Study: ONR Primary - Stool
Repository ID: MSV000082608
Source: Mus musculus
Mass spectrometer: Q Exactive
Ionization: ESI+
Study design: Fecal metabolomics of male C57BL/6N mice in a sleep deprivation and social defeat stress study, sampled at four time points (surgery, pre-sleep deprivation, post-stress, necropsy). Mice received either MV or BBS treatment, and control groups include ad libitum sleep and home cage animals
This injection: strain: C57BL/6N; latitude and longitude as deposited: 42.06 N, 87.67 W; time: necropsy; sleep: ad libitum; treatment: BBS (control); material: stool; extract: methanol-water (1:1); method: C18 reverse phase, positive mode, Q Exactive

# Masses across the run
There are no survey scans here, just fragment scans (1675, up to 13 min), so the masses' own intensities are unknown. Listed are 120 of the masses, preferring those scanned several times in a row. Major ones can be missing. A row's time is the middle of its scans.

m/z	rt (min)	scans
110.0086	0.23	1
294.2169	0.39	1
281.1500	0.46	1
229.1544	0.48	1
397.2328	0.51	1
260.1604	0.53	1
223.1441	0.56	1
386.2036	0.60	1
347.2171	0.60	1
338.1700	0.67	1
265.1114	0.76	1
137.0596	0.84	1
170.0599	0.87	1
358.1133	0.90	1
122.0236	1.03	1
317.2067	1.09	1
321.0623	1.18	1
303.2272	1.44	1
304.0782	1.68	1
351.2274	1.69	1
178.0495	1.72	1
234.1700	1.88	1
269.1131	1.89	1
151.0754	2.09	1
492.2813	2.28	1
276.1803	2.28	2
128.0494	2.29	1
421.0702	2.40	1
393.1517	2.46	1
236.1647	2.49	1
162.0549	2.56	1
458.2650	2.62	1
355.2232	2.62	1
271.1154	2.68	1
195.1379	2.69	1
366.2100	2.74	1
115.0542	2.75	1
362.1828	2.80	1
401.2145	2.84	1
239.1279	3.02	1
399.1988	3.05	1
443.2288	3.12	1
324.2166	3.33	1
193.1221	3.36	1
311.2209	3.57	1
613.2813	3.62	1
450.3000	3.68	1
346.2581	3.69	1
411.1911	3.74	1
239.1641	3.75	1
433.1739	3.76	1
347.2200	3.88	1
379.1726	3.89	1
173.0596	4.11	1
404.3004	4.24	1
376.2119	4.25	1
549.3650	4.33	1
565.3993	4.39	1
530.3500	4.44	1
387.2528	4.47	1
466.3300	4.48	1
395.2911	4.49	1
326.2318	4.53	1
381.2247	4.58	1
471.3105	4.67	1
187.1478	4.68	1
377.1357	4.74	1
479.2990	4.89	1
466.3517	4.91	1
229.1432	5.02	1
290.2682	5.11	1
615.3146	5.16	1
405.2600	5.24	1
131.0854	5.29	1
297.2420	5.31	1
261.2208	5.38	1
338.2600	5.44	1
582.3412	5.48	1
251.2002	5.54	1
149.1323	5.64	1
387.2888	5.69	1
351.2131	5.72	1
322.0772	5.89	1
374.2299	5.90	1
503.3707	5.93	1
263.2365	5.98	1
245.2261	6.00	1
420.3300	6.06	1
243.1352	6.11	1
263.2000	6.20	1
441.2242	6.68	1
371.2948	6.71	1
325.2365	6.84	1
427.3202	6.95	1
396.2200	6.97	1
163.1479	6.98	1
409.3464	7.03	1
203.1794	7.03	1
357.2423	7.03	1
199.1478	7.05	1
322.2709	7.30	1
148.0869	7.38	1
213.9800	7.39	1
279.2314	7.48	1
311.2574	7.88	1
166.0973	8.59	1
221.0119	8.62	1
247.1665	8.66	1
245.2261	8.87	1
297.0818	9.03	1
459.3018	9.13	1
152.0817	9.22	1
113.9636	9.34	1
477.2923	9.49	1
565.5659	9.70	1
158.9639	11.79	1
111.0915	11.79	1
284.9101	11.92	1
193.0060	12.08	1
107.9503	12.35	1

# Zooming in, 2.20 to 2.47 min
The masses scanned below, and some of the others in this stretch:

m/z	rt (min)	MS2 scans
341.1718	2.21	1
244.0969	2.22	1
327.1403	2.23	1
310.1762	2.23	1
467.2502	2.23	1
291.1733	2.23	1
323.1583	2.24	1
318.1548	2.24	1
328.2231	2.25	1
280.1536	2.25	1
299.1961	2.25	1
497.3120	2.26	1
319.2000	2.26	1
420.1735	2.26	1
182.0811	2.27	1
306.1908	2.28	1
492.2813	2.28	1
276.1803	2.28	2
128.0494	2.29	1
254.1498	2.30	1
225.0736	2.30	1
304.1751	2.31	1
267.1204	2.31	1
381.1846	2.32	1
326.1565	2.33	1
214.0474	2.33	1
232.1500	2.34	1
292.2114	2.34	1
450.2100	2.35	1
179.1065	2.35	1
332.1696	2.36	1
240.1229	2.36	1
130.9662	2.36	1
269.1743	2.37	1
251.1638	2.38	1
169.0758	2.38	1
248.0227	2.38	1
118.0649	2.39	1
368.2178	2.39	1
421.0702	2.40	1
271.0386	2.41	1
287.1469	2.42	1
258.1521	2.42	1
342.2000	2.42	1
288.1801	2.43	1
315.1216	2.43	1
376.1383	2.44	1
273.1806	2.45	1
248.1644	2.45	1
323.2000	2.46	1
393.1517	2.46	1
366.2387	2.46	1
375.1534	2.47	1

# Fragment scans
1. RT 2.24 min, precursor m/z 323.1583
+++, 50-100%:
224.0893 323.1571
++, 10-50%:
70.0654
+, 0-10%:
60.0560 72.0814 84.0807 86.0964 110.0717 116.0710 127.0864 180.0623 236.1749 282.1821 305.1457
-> Best ion formula, uncertain: C14H24N2NaO5+.
Assigned peaks:
  m/z 70.0654 C4H8N+
  m/z 72.0814 C4H10N+
  m/z 84.0807 C5H10N+
  m/z 86.0964 C5H12N+
  m/z 116.0710 C5H10NO2+
  m/z 127.0864 C6H11N2O+
  m/z 180.0623 C7H11NNaO3+
  m/z 224.0893 C9H15NNaO4+ (loss of C5H9NO)
  m/z 305.1457 C14H22N2NaO4+ (loss of H2O)
  m/z 323.1571 C14H24N2NaO5+ precursor

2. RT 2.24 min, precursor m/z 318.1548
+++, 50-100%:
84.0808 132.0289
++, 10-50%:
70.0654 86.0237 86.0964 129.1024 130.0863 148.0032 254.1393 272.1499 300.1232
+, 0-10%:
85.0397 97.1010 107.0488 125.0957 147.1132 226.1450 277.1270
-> Neutral losses: CH2O2 to 272.1499, CH2O2 + H2O to 254.1393. Fragments with one fitting formula: 130.0863 C6H12NO2+, 129.1024 C6H13N2O+, 97.1010 C7H13+, 86.0964 C5H12N+, 86.0237 C3H4NO2+, 85.0397 C3H5N2O+, 84.0808 C5H10N+, 70.0654 C4H8N+. Formula: undetermined. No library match.

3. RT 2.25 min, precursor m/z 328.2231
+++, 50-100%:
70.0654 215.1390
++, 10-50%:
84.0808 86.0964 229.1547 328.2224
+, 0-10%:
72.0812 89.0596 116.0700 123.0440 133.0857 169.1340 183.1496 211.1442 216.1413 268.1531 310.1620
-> C16H30N3O4+; most likely C16H29N3O4 as [M+H]+. No structure assigned.
Assigned peaks:
  m/z 70.0654 C4H8N+
  m/z 84.0808 C5H10N+
  m/z 86.0964 C5H12N+
  m/z 123.0440 C7H7O2+
  m/z 169.1340 C9H17N2O+
  m/z 183.1496 C10H19N2O+
  m/z 211.1442 C11H19N2O2+
  m/z 215.1390 C10H19N2O3+
  m/z 229.1547 C11H21N2O3+ (loss of C5H9NO)
  m/z 268.1531 C14H22NO4+ (loss of C2H8N2)
  m/z 328.2224 C16H30N3O4+ precursor
Candidates for C16H29N3O4 [M+H]+, with the chance of each:
  Ile-Pro-Val, CCC(C)C(N)C(=O)N1CCCC1C(=O)NC(C(=O)O)C(C)C (0.13)
  none of these (0.87)

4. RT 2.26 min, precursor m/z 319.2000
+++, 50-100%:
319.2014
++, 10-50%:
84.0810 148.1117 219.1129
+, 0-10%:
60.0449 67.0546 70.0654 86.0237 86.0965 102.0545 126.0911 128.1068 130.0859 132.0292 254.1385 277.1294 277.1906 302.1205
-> Best ion formula, uncertain: C18H27N2O3+. A better scan would help confirm this.
Assigned peaks:
  m/z 60.0449 C2H6NO+
  m/z 67.0546 C5H7+
  m/z 70.0654 C4H8N+
  m/z 84.0810 C5H10N+
  m/z 86.0237 C3H4NO2+
  m/z 86.0965 C5H12N+
  m/z 102.0545 C4H8NO2+
  m/z 126.0911 C7H12NO+
  m/z 128.1068 C7H14NO+
  m/z 130.0859 C6H12NO2+
  m/z 148.1117 C10H14N+
  m/z 219.1129 C12H15N2O2+
  m/z 277.1906 C16H25N2O2+ (loss of C2H2O)
  m/z 319.2014 C18H27N2O3+ precursor

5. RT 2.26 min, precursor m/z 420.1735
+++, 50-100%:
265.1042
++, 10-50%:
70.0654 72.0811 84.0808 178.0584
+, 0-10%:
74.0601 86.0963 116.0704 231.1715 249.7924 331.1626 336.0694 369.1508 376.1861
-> Fragments with one fitting formula: 116.0704 C5H10NO2+, 86.0963 C5H12N+, 84.0808 C5H10N+, 74.0601 C3H8NO+, 72.0811 C4H10N+, 70.0654 C4H8N+. Formula candidates: C18H27N3NaO7+, score 0.46. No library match.

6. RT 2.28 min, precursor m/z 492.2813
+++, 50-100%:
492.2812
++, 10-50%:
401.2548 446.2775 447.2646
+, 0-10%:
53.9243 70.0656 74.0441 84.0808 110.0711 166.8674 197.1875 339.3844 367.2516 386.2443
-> C24H38N5O6+; most likely C24H37N5O6 as [M+H]+. No structure assigned.
Assigned peaks:
  m/z 70.0656 C4H8N+
  m/z 84.0808 C5H10N+
  m/z 110.0711 C5H8N3+
  m/z 386.2443 C22H32N3O3+
  m/z 401.2548 C22H33N4O3+ (loss of C2H5NO3)
  m/z 446.2775 C23H36N5O4+ (loss of CH2O2)
  m/z 492.2812 C24H38N5O6+ precursor
Candidates for C24H37N5O6 [M+H]+, with the chance of each:
  O=COCN1CCCN2CCN(CC(=O)O)CCCN(CC1)CC(Cc1ccc([N+](=O)[O-])cc1)C2 (0.35)
  none of these (0.65)

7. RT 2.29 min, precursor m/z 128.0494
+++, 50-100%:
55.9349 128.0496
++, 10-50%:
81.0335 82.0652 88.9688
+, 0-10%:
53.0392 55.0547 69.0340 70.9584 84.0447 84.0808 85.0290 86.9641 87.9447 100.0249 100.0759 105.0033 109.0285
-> Composition C9H6N+; not identified further. Another ion of the same compound would help confirm this.

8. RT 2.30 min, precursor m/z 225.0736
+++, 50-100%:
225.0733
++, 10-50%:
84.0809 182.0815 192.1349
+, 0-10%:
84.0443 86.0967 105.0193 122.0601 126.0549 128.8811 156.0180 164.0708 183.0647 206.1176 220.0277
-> Fragments with one fitting formula: 122.0601 C7H8NO+, 84.0443 C4H6NO+. Formula: undetermined. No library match.

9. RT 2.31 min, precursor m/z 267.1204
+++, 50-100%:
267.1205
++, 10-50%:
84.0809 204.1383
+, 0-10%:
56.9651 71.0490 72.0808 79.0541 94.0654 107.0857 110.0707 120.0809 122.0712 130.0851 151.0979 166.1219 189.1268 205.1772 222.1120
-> Fragments with one fitting formula: 151.0979 C7H11N4+, 122.0712 C6H8N3+, 120.0809 C8H10N+, 110.0707 C5H8N3+, 107.0857 C8H11+, 94.0654 C6H8N+, 84.0809 C5H10N+, 79.0541 C6H7+, 72.0808 C4H10N+, 71.0490 C4H7O+. Formula: undetermined. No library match.

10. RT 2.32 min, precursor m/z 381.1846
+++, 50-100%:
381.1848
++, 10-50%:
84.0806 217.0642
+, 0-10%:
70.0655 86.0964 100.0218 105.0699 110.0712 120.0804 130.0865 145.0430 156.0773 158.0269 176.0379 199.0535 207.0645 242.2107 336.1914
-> Fragments with one fitting formula: 130.0865 C6H12NO2+, 120.0804 C8H10N+, 110.0712 C5H8N3+, 105.0699 C8H9+, 86.0964 C5H12N+, 84.0806 C5H10N+, 70.0655 C4H8N+. Formula candidates: C19H29N2O4S+, score 0.17. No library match.

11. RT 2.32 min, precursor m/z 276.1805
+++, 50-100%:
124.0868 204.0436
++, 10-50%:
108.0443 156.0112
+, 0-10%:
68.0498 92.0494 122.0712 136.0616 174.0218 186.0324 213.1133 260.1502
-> Composition C13H26NO5+; not identified further. A better scan would help confirm this. Much of the strong signal is not assigned to this ion.

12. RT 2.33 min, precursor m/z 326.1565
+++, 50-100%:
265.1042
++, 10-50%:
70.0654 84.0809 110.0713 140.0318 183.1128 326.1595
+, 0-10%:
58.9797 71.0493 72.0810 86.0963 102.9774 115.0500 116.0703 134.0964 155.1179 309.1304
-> Fragments with one fitting formula: 116.0703 C5H10NO2+, 110.0713 C5H8N3+, 86.0963 C5H12N+, 84.0809 C5H10N+, 70.0654 C4H8N+. Formula candidates: C12H20N7O4+, score 0.25. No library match.

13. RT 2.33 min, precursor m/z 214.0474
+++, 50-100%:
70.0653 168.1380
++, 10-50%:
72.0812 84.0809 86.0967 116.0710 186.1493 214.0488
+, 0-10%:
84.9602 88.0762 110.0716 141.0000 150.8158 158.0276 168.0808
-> Best ion formula, uncertain: C10H9NNaO3+. Another ion of the same compound would help confirm this.

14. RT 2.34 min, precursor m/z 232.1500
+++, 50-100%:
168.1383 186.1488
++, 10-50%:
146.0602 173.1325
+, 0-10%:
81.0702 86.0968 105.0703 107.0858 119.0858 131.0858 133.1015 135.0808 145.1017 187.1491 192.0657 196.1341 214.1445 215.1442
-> Fragments with one fitting formula: 81.0702 C6H9+. Formula: undetermined. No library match.

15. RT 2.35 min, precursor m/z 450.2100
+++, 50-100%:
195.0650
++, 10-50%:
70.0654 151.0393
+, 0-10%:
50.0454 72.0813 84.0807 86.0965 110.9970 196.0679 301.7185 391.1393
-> C23H32NO8+; most likely C23H32NO8 as [M]+. No structure assigned. Likely class: Benzene and substituted derivatives.
Assigned peaks:
  m/z 70.0654 C4H8N+
  m/z 84.0807 C5H10N+
  m/z 151.0393 C8H7O3+
  m/z 195.0650 C10H11O4+
  m/z 391.1393 C20H23O8+ (loss of C3H9N)
Candidates for C23H32NO8 [M]+, with the chance of each:
  COc1cc(C(O)C(CO)Oc2ccc(C(=O)OCC[N+](C)(C)C)cc2OC)ccc1O (in silico) (0.20)
  none of these (0.80)

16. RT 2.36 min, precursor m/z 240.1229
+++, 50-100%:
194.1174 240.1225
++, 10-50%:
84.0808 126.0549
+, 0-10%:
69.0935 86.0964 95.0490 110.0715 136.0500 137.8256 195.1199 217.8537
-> C12H18NO4+; most likely C12H17NO4 as [M+H]+. No structure assigned. Likely class: Carboxylic acids and derivatives.
Assigned peaks:
  m/z 84.0808 C5H10N+
  m/z 86.0964 C5H12N+
  m/z 95.0490 C6H7O+
  m/z 126.0549 C6H8NO2+
  m/z 194.1174 C11H16NO2+ (loss of CH2O2)
  m/z 240.1225 C12H18NO4+ precursor

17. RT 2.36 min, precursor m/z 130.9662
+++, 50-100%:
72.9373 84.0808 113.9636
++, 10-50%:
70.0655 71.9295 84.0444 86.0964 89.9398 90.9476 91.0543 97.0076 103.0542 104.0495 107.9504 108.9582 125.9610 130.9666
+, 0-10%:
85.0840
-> Likely inorganic or metal-containing ion.

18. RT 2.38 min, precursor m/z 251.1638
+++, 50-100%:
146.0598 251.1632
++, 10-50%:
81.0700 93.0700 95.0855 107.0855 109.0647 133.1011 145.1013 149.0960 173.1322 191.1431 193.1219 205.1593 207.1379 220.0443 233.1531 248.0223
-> C15H23O3+; most likely C15H22O3 as [M+H]+. No structure assigned.
Assigned peaks:
  m/z 81.0700 C6H9+
  m/z 93.0700 C7H9+
  m/z 95.0855 C7H11+
  m/z 107.0855 C8H11+
  m/z 109.0647 C7H9O+
  m/z 133.1011 C10H13+
  m/z 145.1013 C11H13+
  m/z 149.0960 C10H13O+
  m/z 173.1322 C13H17+ (loss of C2H6O3)
  m/z 191.1431 C13H19O+ (loss of C2H4O2)
  m/z 193.1219 C12H17O2+ (loss of C3H6O)
  m/z 205.1593 C14H21O+ (loss of CH2O2)
  m/z 207.1379 C13H19O2+ (loss of C2H4O)
  m/z 233.1531 C15H21O2+ (loss of H2O)
  m/z 251.1632 C15H23O3+ precursor

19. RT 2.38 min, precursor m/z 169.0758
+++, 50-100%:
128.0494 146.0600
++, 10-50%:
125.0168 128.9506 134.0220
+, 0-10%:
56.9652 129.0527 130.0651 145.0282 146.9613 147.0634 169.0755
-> Reads as calcium adduct ion (CaC5H13N4+).

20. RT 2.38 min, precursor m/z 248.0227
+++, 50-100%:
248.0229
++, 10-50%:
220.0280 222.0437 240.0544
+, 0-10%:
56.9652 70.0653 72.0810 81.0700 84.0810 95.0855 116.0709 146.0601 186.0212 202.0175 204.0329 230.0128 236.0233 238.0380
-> Reads as calcium adduct ion (CaC10H10NO4+).

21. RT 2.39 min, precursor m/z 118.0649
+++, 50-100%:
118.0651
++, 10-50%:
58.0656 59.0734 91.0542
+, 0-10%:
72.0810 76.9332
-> Composition C8H8N+; not identified further.

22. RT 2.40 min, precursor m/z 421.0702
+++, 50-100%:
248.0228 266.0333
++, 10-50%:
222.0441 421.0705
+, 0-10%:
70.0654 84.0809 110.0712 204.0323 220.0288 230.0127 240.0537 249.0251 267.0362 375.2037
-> Fragments with one fitting formula: 84.0809 C5H10N+, 70.0654 C4H8N+. Formula: undetermined. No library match.

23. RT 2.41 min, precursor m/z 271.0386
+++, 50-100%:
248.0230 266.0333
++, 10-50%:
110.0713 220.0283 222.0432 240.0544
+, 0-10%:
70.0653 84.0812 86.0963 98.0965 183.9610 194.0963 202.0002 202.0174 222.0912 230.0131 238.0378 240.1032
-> Likely metal adduct ion.

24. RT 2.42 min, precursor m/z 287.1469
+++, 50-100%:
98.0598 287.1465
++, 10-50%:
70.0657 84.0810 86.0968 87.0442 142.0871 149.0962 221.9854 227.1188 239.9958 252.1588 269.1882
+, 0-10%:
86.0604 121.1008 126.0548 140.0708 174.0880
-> C13H20N4NaO2+; most likely C13H20N4O2 as [M+Na]+. No structure assigned. Another ion of the same compound would help confirm this.
Assigned peaks:
  m/z 70.0657 C4H8N+
  m/z 84.0810 C5H10N+
  m/z 86.0604 C4H8NO+
  m/z 86.0968 C5H12N+
  m/z 87.0442 C4H7O2+
  m/z 98.0598 C5H8NO+
  m/z 121.1008 C9H13+
  m/z 126.0548 C6H8NO2+
  m/z 140.0708 C7H10NO2+
  m/z 142.0871 C7H12NO2+
  m/z 149.0962 C10H13O+
  m/z 174.0880 C9H13NNaO+
  m/z 287.1465 C13H20N4NaO2+ precursor

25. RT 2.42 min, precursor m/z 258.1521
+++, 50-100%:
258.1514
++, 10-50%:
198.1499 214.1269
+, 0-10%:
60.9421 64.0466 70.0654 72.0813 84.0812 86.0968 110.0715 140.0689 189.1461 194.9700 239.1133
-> Fragments with one fitting formula: 86.0968 C5H12N+, 84.0812 C5H10N+, 72.0813 C4H10N+, 70.0654 C4H8N+. Formula: undetermined. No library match.

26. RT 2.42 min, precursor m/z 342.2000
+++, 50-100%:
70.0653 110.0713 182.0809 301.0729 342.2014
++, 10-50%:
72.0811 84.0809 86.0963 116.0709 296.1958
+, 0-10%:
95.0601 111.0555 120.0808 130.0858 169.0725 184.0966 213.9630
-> Neutral losses: CH2O2 to 296.1958. Fragments with one fitting formula: 120.0808 C8H10N+, 116.0709 C5H10NO2+, 111.0555 C5H7N2O+, 110.0713 C5H8N3+, 95.0601 C5H7N2+, 86.0963 C5H12N+, 84.0809 C5H10N+, 72.0811 C4H10N+, 70.0653 C4H8N+. Formula: undetermined. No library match.

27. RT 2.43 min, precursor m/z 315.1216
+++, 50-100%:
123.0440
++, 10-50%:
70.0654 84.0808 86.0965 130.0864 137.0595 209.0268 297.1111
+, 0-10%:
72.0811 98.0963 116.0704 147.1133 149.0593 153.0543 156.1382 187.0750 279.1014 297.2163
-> Neutral losses: H2O to 297.1111. Fragments with one fitting formula: 156.1382 C9H18NO+, 130.0864 C6H12NO2+, 123.0440 C7H7O2+, 116.0704 C5H10NO2+, 98.0963 C6H12N+, 86.0965 C5H12N+, 84.0808 C5H10N+, 72.0811 C4H10N+, 70.0654 C4H8N+. Formula candidates: C13H20ClN4O3+, score 0.15. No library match.

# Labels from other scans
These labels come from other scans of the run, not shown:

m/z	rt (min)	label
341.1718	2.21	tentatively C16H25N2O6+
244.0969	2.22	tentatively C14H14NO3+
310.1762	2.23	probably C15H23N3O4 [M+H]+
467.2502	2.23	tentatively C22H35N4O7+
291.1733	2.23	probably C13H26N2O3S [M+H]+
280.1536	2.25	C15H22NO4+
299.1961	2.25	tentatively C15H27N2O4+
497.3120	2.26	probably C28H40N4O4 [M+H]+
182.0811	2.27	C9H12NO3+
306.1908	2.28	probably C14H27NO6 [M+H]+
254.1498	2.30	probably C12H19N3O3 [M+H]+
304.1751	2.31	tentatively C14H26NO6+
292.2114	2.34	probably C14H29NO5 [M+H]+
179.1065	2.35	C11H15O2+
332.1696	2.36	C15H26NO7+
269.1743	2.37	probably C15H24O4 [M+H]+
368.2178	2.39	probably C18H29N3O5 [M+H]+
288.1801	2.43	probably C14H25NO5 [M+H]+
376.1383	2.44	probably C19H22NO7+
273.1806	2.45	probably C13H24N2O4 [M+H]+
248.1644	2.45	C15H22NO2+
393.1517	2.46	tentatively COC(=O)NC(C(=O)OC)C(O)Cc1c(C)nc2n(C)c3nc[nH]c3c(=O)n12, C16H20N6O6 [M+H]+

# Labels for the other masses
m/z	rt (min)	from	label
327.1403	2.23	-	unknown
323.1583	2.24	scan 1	tentatively C14H24N2NaO5+
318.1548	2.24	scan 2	unknown
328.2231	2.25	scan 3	probably C16H29N3O4 [M+H]+
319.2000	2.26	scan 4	tentatively C18H27N2O3+
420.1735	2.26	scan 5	unknown
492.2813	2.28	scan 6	probably C24H37N5O6 [M+H]+
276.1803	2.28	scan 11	probably C13H26NO5+ (the spectrum may be mixed)
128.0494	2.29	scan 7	probably C9H6N+
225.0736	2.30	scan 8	unknown
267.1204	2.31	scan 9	unknown
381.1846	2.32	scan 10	unknown
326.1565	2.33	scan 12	unknown
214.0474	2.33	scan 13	tentatively C10H9NNaO3+
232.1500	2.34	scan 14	unknown
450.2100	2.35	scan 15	probably C23H32NO8 [M]+
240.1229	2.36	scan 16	probably C12H17NO4 [M+H]+
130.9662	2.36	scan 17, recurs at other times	probably an inorganic or metal-containing ion (perhaps background, or a peak's tail)
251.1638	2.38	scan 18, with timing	probably [M+H-H2O]+ of the molecule that gives 269.1743 (C15H24O4)
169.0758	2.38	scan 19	probably a calcium adduct ion
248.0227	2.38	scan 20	probably a calcium adduct ion
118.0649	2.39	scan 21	probably C8H8N+
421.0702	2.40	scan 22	unknown
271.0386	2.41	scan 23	probably a metal adduct ion
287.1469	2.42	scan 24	probably C13H20N4O2 [M+Na]+
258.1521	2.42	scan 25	unknown
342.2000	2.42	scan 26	unknown
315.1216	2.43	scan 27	unknown
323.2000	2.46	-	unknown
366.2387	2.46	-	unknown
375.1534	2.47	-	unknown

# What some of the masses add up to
- At 2.37 min, 2 masses probably come from one molecule, C15H24O4: 269.1743 [M+H]+ and 251.1638 [M+H-H2O]+.